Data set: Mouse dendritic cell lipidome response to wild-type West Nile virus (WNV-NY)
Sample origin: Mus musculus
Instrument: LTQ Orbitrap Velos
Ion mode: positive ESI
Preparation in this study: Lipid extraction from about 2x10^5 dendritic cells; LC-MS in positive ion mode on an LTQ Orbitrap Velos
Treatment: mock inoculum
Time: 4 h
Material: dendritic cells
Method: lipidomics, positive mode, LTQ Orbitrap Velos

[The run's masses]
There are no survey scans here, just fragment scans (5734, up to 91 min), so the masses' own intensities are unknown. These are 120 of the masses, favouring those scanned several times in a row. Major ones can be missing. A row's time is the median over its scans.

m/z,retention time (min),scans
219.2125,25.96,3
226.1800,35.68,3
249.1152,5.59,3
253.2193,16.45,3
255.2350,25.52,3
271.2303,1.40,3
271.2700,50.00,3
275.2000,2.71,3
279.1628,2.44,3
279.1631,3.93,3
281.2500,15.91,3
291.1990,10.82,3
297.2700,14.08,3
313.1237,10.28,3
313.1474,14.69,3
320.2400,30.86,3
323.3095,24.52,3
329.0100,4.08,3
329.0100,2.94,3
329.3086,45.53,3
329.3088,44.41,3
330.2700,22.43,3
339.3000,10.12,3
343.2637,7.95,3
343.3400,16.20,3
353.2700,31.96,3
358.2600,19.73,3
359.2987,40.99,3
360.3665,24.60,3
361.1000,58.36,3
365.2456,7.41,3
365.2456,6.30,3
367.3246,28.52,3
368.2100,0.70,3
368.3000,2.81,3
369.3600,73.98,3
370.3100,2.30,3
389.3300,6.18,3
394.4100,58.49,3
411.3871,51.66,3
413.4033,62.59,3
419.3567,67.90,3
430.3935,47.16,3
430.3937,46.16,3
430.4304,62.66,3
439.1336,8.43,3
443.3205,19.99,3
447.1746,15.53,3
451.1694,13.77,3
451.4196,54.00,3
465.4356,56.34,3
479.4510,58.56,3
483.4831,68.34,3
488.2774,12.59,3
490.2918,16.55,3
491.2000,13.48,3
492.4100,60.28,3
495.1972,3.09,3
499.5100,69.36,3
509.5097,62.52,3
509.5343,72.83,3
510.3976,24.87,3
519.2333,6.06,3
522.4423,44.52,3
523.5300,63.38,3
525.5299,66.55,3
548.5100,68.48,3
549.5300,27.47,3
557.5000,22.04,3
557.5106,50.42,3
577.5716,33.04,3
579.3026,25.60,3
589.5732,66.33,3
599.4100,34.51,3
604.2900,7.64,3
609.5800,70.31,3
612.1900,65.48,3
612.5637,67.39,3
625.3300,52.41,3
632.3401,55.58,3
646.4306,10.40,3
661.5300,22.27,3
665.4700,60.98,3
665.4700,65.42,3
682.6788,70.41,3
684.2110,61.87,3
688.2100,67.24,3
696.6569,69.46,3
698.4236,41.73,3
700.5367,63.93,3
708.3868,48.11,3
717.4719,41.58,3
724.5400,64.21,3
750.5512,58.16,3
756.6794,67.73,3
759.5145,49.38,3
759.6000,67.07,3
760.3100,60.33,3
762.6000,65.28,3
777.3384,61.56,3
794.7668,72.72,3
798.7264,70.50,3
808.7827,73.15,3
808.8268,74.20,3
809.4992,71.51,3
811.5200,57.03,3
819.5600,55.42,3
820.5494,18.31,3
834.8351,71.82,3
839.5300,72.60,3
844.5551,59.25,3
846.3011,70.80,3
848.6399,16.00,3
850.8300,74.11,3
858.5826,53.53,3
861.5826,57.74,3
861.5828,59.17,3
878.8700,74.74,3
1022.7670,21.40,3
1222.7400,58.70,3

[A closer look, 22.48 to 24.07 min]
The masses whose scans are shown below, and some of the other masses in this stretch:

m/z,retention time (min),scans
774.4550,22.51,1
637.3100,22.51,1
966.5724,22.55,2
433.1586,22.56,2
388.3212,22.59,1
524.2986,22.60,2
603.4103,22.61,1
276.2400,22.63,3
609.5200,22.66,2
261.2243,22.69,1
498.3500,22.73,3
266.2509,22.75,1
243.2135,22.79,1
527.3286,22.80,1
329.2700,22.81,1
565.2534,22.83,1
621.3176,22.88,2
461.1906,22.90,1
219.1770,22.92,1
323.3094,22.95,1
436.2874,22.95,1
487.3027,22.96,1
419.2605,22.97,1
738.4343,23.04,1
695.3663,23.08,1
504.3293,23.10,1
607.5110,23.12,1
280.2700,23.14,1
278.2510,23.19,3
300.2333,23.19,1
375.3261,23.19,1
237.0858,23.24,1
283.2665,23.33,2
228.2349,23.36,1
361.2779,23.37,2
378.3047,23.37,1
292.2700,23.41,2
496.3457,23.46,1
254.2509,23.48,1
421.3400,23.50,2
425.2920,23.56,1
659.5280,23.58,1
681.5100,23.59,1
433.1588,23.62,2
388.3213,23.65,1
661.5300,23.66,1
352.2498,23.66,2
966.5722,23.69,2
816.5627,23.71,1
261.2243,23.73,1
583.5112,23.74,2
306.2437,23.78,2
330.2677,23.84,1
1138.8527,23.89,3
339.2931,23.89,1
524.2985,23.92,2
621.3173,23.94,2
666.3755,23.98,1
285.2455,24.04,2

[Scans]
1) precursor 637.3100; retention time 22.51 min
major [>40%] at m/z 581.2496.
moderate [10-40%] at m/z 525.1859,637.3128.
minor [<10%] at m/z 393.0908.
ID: Precursor loses C4H8 to 581.2496. Formula candidates: C29H49O15+, score 0.47.

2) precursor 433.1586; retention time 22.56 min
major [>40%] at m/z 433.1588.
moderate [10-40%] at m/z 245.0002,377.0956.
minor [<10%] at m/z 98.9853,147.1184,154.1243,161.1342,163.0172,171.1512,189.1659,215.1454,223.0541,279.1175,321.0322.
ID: Precursor loses C4H8 to 377.0956. Small ions: 161.1342 C12H17+, 147.1184 C11H15+.

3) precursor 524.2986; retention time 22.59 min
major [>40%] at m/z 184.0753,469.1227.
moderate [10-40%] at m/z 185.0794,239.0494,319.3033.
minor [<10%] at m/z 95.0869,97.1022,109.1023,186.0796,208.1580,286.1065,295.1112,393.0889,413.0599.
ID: Small ions: 109.1023 C8H13+, 95.0869 C7H11+.

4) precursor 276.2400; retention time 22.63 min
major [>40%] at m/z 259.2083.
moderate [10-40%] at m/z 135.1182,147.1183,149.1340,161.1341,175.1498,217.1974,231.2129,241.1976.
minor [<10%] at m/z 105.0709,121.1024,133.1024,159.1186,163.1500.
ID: No annotation.

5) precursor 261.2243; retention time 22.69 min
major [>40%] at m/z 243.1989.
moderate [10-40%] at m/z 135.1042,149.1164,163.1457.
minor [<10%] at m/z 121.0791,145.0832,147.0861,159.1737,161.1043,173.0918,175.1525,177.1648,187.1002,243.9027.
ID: Ion formula probably C18H29O+. A better scan would help confirm this. Much of the strong signal is not assigned to this ion.

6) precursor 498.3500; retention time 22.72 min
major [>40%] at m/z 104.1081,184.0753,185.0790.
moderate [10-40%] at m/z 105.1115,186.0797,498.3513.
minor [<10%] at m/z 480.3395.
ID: Ion formula probably C24H51NO7P+. The selected precursor is its M+2 isotope peak. Confidence 0.60.

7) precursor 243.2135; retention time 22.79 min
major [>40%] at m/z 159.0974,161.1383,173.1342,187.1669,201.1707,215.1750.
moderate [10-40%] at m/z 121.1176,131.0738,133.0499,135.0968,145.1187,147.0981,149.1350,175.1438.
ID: Small ions: 173.1342 C13H17+, 149.1350 C11H17+.

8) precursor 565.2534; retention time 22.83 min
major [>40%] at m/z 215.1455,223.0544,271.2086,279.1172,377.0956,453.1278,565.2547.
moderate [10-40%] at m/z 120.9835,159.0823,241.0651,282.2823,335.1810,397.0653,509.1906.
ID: Ion formula probably C29H43O7P2+. Confidence 0.58.
Fragment ions: m/z 159.0823 C11H11O+; m/z 215.1455 C15H19O+; m/z 223.0544 C11H12O3P+; m/z 241.0651 C11H14O4P+; m/z 271.2086 C19H27O+; m/z 279.1172 C15H20O3P+; m/z 377.0956 C15H23O7P2+ loss of C14H20; m/z 397.0653 C17H19O7P2+ loss of C12H24; m/z 453.1278 C21H27O7P2+ loss of C8H16; m/z 509.1906 C25H35O7P2+ loss of C4H8; m/z 565.2547 precursor

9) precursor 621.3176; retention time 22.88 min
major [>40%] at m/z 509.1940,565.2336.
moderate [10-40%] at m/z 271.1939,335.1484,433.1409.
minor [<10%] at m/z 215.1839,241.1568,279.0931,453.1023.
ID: Ion formula C33H51O7P2+; adduct and structure open. A better scan would help confirm this.

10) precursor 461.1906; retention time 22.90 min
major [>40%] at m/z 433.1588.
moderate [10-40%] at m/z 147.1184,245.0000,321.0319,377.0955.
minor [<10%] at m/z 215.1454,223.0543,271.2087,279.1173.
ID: Precursor loses C2H4 to 433.1588. Small ions: 147.1184 C11H15+.

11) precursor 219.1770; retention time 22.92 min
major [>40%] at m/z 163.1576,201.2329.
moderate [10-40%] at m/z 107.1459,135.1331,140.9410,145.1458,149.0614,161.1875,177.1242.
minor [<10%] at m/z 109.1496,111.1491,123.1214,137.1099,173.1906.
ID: Unassigned.

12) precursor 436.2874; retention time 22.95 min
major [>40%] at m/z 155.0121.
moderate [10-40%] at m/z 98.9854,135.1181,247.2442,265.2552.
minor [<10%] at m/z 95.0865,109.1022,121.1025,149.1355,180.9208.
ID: Ion formula probably C21H43NO6P+. Confidence 0.51.
Fragment ions: m/z 95.0865 C7H11+; m/z 98.9854 H4O4P+; m/z 109.1022 C8H13+; m/z 121.1025 C9H13+; m/z 135.1181 C10H15+; m/z 155.0121 C3H8O5P+; m/z 247.2442 C18H31+; m/z 265.2552 C18H33O+ loss of C3H10NO5P

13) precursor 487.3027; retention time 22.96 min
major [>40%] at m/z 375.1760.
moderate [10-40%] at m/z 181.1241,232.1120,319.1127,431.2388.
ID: Likely formula C29H43O4P ([M+H]+, ion C29H44O4P+). Confidence 0.89. Likely class: Organic phosphoric acids and derivatives.
Candidates for C29H43O4P [M+H]+, with the chance of each: 0.53 CC(C)(C)c1cc2c(c(C(C)(C)C)c1)OP(=O)(O)Oc1c(cc(C(C)(C)C)cc1C(C)(C)C)C2; 0.04 CC(C)(C)c1ccc2c(C(C)(C)C)c1Cc1c(C(C)(C)C)ccc(c1C(C)(C)C)OP(=O)(O)O2; 0.04 COP1(=O)Oc2c(cc(C(C)(C)C)cc2C(C)(C)C)-c2cc(C(C)(C)C)cc(C(C)(C)C)c2O1; 0.04 CC(C)(C)c1cc2c(c(C(C)(C)C)c1)Cc1c(cc(C(C)(C)C)cc1C(C)(C)C)OP(=O)(O)O2; 0.35 not listed
Fragment ions: m/z 319.1127 C17H20O4P+ loss of C12H24; m/z 375.1760 C21H28O4P+ loss of C8H16; m/z 431.2388 C25H36O4P+ loss of C4H8

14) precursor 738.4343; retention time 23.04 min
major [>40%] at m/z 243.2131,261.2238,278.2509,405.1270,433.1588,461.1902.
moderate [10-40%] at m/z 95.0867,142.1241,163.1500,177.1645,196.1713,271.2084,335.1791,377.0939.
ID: Small ions: 163.1500 C12H19+, 95.0867 C7H11+.

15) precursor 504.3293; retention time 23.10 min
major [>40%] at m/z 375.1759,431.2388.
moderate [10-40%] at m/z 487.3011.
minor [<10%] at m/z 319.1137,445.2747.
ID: Ion formula probably C29H47NO4P+. Confidence 0.59.
Candidates for C29H43O4P [M+NH4]+, with the chance of each: 0.47 CC(C)(C)c1cc2c(c(C(C)(C)C)c1)OP(=O)(O)Oc1c(cc(C(C)(C)C)cc1C(C)(C)C)C2; 0.53 not listed
Fragment ions: m/z 319.1137 C17H20O4P+ loss of C12H27N; m/z 375.1759 C21H28O4P+ loss of C8H19N; m/z 431.2388 C25H36O4P+ loss of C4H11N; m/z 487.3011 C29H44O4P+ loss of NH3

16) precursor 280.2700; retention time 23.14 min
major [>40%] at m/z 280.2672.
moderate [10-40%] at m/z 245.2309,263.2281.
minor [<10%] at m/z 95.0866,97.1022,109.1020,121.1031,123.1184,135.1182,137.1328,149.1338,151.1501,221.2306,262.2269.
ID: Unassigned.

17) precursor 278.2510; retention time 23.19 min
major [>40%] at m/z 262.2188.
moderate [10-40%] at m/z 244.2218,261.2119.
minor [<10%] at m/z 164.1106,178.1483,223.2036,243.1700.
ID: Ion formula probably C18H32NO+. Confidence 0.60.
Fragment ions: m/z 244.2218 C18H28+•; m/z 262.2188 C17H28NO+ loss of CH4

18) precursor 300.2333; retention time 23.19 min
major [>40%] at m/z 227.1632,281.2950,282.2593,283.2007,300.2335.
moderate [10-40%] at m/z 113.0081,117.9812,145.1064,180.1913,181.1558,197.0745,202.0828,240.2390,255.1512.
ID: Ion formula C18H31NNaO+; adduct and structure open. This ion alone may not settle the call. Much of the strong signal is not assigned to this ion.

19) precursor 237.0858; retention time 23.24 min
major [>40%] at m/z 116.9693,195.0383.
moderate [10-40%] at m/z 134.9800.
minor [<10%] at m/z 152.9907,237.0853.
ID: Reads as calcium adduct ion (CaC8H21O3S+). Confidence 0.93.

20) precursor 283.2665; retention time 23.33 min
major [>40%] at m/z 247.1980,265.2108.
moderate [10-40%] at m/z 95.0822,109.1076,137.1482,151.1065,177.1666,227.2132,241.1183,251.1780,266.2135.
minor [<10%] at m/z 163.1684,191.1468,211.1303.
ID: Ion formula C18H35O2+; adduct and structure open. A better scan would help confirm this. Much of the strong signal is not assigned to this ion.

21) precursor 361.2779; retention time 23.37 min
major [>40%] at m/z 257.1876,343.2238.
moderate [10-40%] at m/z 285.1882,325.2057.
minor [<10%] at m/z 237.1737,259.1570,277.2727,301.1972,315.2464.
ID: Ion formula C23H37O3+; adduct and structure open. A better scan would help confirm this.

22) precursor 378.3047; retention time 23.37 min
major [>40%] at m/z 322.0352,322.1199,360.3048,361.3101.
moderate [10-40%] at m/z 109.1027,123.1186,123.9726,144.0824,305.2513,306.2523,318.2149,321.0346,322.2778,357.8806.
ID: Ion formula probably C23H40NO3+. This ion alone may not settle the call.

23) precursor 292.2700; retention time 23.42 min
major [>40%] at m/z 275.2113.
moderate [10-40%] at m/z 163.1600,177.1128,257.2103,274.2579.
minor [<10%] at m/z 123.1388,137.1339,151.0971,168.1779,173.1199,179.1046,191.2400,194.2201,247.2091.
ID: No annotation.

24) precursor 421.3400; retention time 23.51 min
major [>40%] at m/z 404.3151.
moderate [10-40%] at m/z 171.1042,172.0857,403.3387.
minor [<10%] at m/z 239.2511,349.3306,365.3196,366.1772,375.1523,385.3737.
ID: Precursor loses NH3 to 404.3151. Small ions: 171.1042 C9H15O3+.

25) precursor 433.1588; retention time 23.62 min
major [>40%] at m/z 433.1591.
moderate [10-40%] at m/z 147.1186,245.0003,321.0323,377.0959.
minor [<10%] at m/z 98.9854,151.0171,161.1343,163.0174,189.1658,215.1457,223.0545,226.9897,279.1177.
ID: Precursor loses C4H8 to 377.0959. Small ions: 161.1343 C12H17+, 147.1186 C11H15+.

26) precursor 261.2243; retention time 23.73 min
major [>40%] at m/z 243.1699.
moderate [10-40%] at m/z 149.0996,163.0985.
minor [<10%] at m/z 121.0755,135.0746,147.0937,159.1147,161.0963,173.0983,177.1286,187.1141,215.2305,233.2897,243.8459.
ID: Ion formula probably C18H29O+. A better scan would help confirm this. Much of the strong signal is not assigned to this ion.

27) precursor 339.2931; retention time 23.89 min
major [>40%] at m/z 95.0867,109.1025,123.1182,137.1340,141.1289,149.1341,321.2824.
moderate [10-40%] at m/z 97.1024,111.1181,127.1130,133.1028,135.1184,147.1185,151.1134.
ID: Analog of FA 18:2; mass difference +58.0419, +C3H6O. So [M+H]+ of C21H38O3. The scaffold is a hypothesis.
Fragment ions: m/z 95.0867 C7H11+; m/z 97.1024 C7H13+; m/z 109.1025 C8H13+; m/z 111.1181 C8H15+; m/z 123.1182 C9H15+; m/z 127.1130 C8H15O+; m/z 133.1028 C10H13+; m/z 135.1184 C10H15+; m/z 137.1340 C10H17+; m/z 141.1289 C9H17O+ loss of C12H22O2; m/z 147.1185 C11H15+; m/z 149.1341 C11H17+ loss of C10H22O3; m/z 151.1134 C10H15O+ loss of C11H24O2; m/z 321.2824 C21H37O2+ loss of H2O

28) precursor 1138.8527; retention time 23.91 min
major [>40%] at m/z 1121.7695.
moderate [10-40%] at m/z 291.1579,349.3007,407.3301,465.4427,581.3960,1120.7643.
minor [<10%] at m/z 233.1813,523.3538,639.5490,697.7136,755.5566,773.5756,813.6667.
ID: Ion formula probably C57H120NO20+. A better scan would help confirm this. Much of the strong signal is not assigned to this ion.

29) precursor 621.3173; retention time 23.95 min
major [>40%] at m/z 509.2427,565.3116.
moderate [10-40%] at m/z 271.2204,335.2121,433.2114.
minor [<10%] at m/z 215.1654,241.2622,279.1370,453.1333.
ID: Ion formula C33H51O7P2+; adduct and structure open. A better scan would help confirm this.

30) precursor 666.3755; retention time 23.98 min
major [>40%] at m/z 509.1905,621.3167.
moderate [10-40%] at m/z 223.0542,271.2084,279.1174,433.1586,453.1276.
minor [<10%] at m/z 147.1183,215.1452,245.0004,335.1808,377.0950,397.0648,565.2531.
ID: Precursor loses C2H7N to 621.3167. Small ions: 147.1183 C11H15+.

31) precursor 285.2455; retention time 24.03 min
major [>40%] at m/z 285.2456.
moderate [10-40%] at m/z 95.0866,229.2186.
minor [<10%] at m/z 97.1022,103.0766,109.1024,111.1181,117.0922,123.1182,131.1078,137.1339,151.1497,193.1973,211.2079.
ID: A weak lead: MG 14:0, C17H34O4, [M+H-H2O]+. Confidence 0.59.
Fragment ions: m/z 95.0866 C7H11+ loss of C10H22O3; m/z 97.1022 C7H13+ loss of C10H20O3; m/z 103.0766 C5H11O2+ loss of C12H22O; m/z 109.1024 C8H13+ loss of C9H20O3; m/z 111.1181 C8H15+ loss of C9H18O3; m/z 117.0922 C6H13O2+ loss of C11H20O; m/z 123.1182 C9H15+ loss of C8H18O3; m/z 137.1339 C10H17+ loss of C7H16O3; m/z 151.1497 C11H19+ loss of C6H14O3; m/z 193.1973 C14H25+ loss of C3H8O3; m/z 211.2079 C14H27O+ loss of C3H6O2; m/z 229.2186 C14H29O2+ loss of C3H4O; m/z 285.2456 precursor

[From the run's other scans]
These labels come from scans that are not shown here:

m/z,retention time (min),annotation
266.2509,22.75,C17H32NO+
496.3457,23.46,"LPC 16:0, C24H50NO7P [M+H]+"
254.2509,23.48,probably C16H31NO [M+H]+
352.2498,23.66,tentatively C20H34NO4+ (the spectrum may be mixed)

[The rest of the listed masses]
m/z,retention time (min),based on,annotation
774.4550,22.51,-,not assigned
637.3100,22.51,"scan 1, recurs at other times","not assigned (perhaps background, or a peak's tail)"
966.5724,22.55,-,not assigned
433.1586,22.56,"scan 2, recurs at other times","not assigned (perhaps background, or a peak's tail)"
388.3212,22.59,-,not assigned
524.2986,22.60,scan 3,not assigned
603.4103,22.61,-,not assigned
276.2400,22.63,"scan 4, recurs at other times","not assigned (perhaps background, or a peak's tail)"
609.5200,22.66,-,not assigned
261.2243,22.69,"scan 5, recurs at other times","tentatively C18H29O+ (the spectrum may be mixed) (perhaps background, or a peak's tail)"
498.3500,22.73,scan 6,perhaps an isotope peak of C24H51NO7P+
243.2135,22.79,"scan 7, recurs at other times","not assigned (perhaps background, or a peak's tail)"
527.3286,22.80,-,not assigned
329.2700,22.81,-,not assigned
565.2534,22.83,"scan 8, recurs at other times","tentatively C29H43O7P2+ (perhaps background, or a peak's tail)"
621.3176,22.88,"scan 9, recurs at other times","probably C33H51O7P2+ (perhaps background, or a peak's tail)"
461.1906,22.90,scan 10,not assigned
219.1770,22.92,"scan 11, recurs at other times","not assigned (perhaps background, or a peak's tail)"
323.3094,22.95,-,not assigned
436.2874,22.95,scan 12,tentatively C21H43NO6P+
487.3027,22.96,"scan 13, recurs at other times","probably C29H43O4P [M+H]+ (perhaps background, or a peak's tail)"
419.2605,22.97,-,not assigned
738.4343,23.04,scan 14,not assigned
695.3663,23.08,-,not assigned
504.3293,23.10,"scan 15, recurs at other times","tentatively C29H47NO4P+ (perhaps background, or a peak's tail)"
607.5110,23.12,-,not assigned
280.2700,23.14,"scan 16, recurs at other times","not assigned (perhaps background, or a peak's tail)"
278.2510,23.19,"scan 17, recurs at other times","tentatively C18H32NO+ (perhaps background, or a peak's tail)"
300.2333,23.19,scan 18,probably C18H31NNaO+ (the spectrum may be mixed)
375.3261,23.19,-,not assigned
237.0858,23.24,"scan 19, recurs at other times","probably a calcium adduct ion (perhaps background, or a peak's tail)"
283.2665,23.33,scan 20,probably C18H35O2+ (the spectrum may be mixed)
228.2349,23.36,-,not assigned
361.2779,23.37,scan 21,probably C23H37O3+
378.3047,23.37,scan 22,tentatively C23H40NO3+
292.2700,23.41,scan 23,not assigned
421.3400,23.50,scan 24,not assigned
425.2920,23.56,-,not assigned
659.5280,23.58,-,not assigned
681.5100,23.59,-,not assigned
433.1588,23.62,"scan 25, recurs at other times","not assigned (perhaps background, or a peak's tail)"
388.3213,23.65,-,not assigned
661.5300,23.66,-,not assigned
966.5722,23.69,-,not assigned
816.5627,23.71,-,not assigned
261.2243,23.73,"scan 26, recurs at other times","tentatively C18H29O+ (the spectrum may be mixed) (perhaps background, or a peak's tail)"
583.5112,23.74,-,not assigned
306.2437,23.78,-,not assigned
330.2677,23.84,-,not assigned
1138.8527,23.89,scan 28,tentatively C57H120NO20+ (the spectrum may be mixed)
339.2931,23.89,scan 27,probably C21H38O3 [M+H]+
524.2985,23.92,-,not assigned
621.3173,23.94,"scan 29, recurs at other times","probably C33H51O7P2+ (perhaps background, or a peak's tail)"
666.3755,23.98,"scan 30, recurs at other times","not assigned (perhaps background, or a peak's tail)"
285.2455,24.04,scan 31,"tentatively MG 14:0, C17H34O4 [M+H-H2O]+"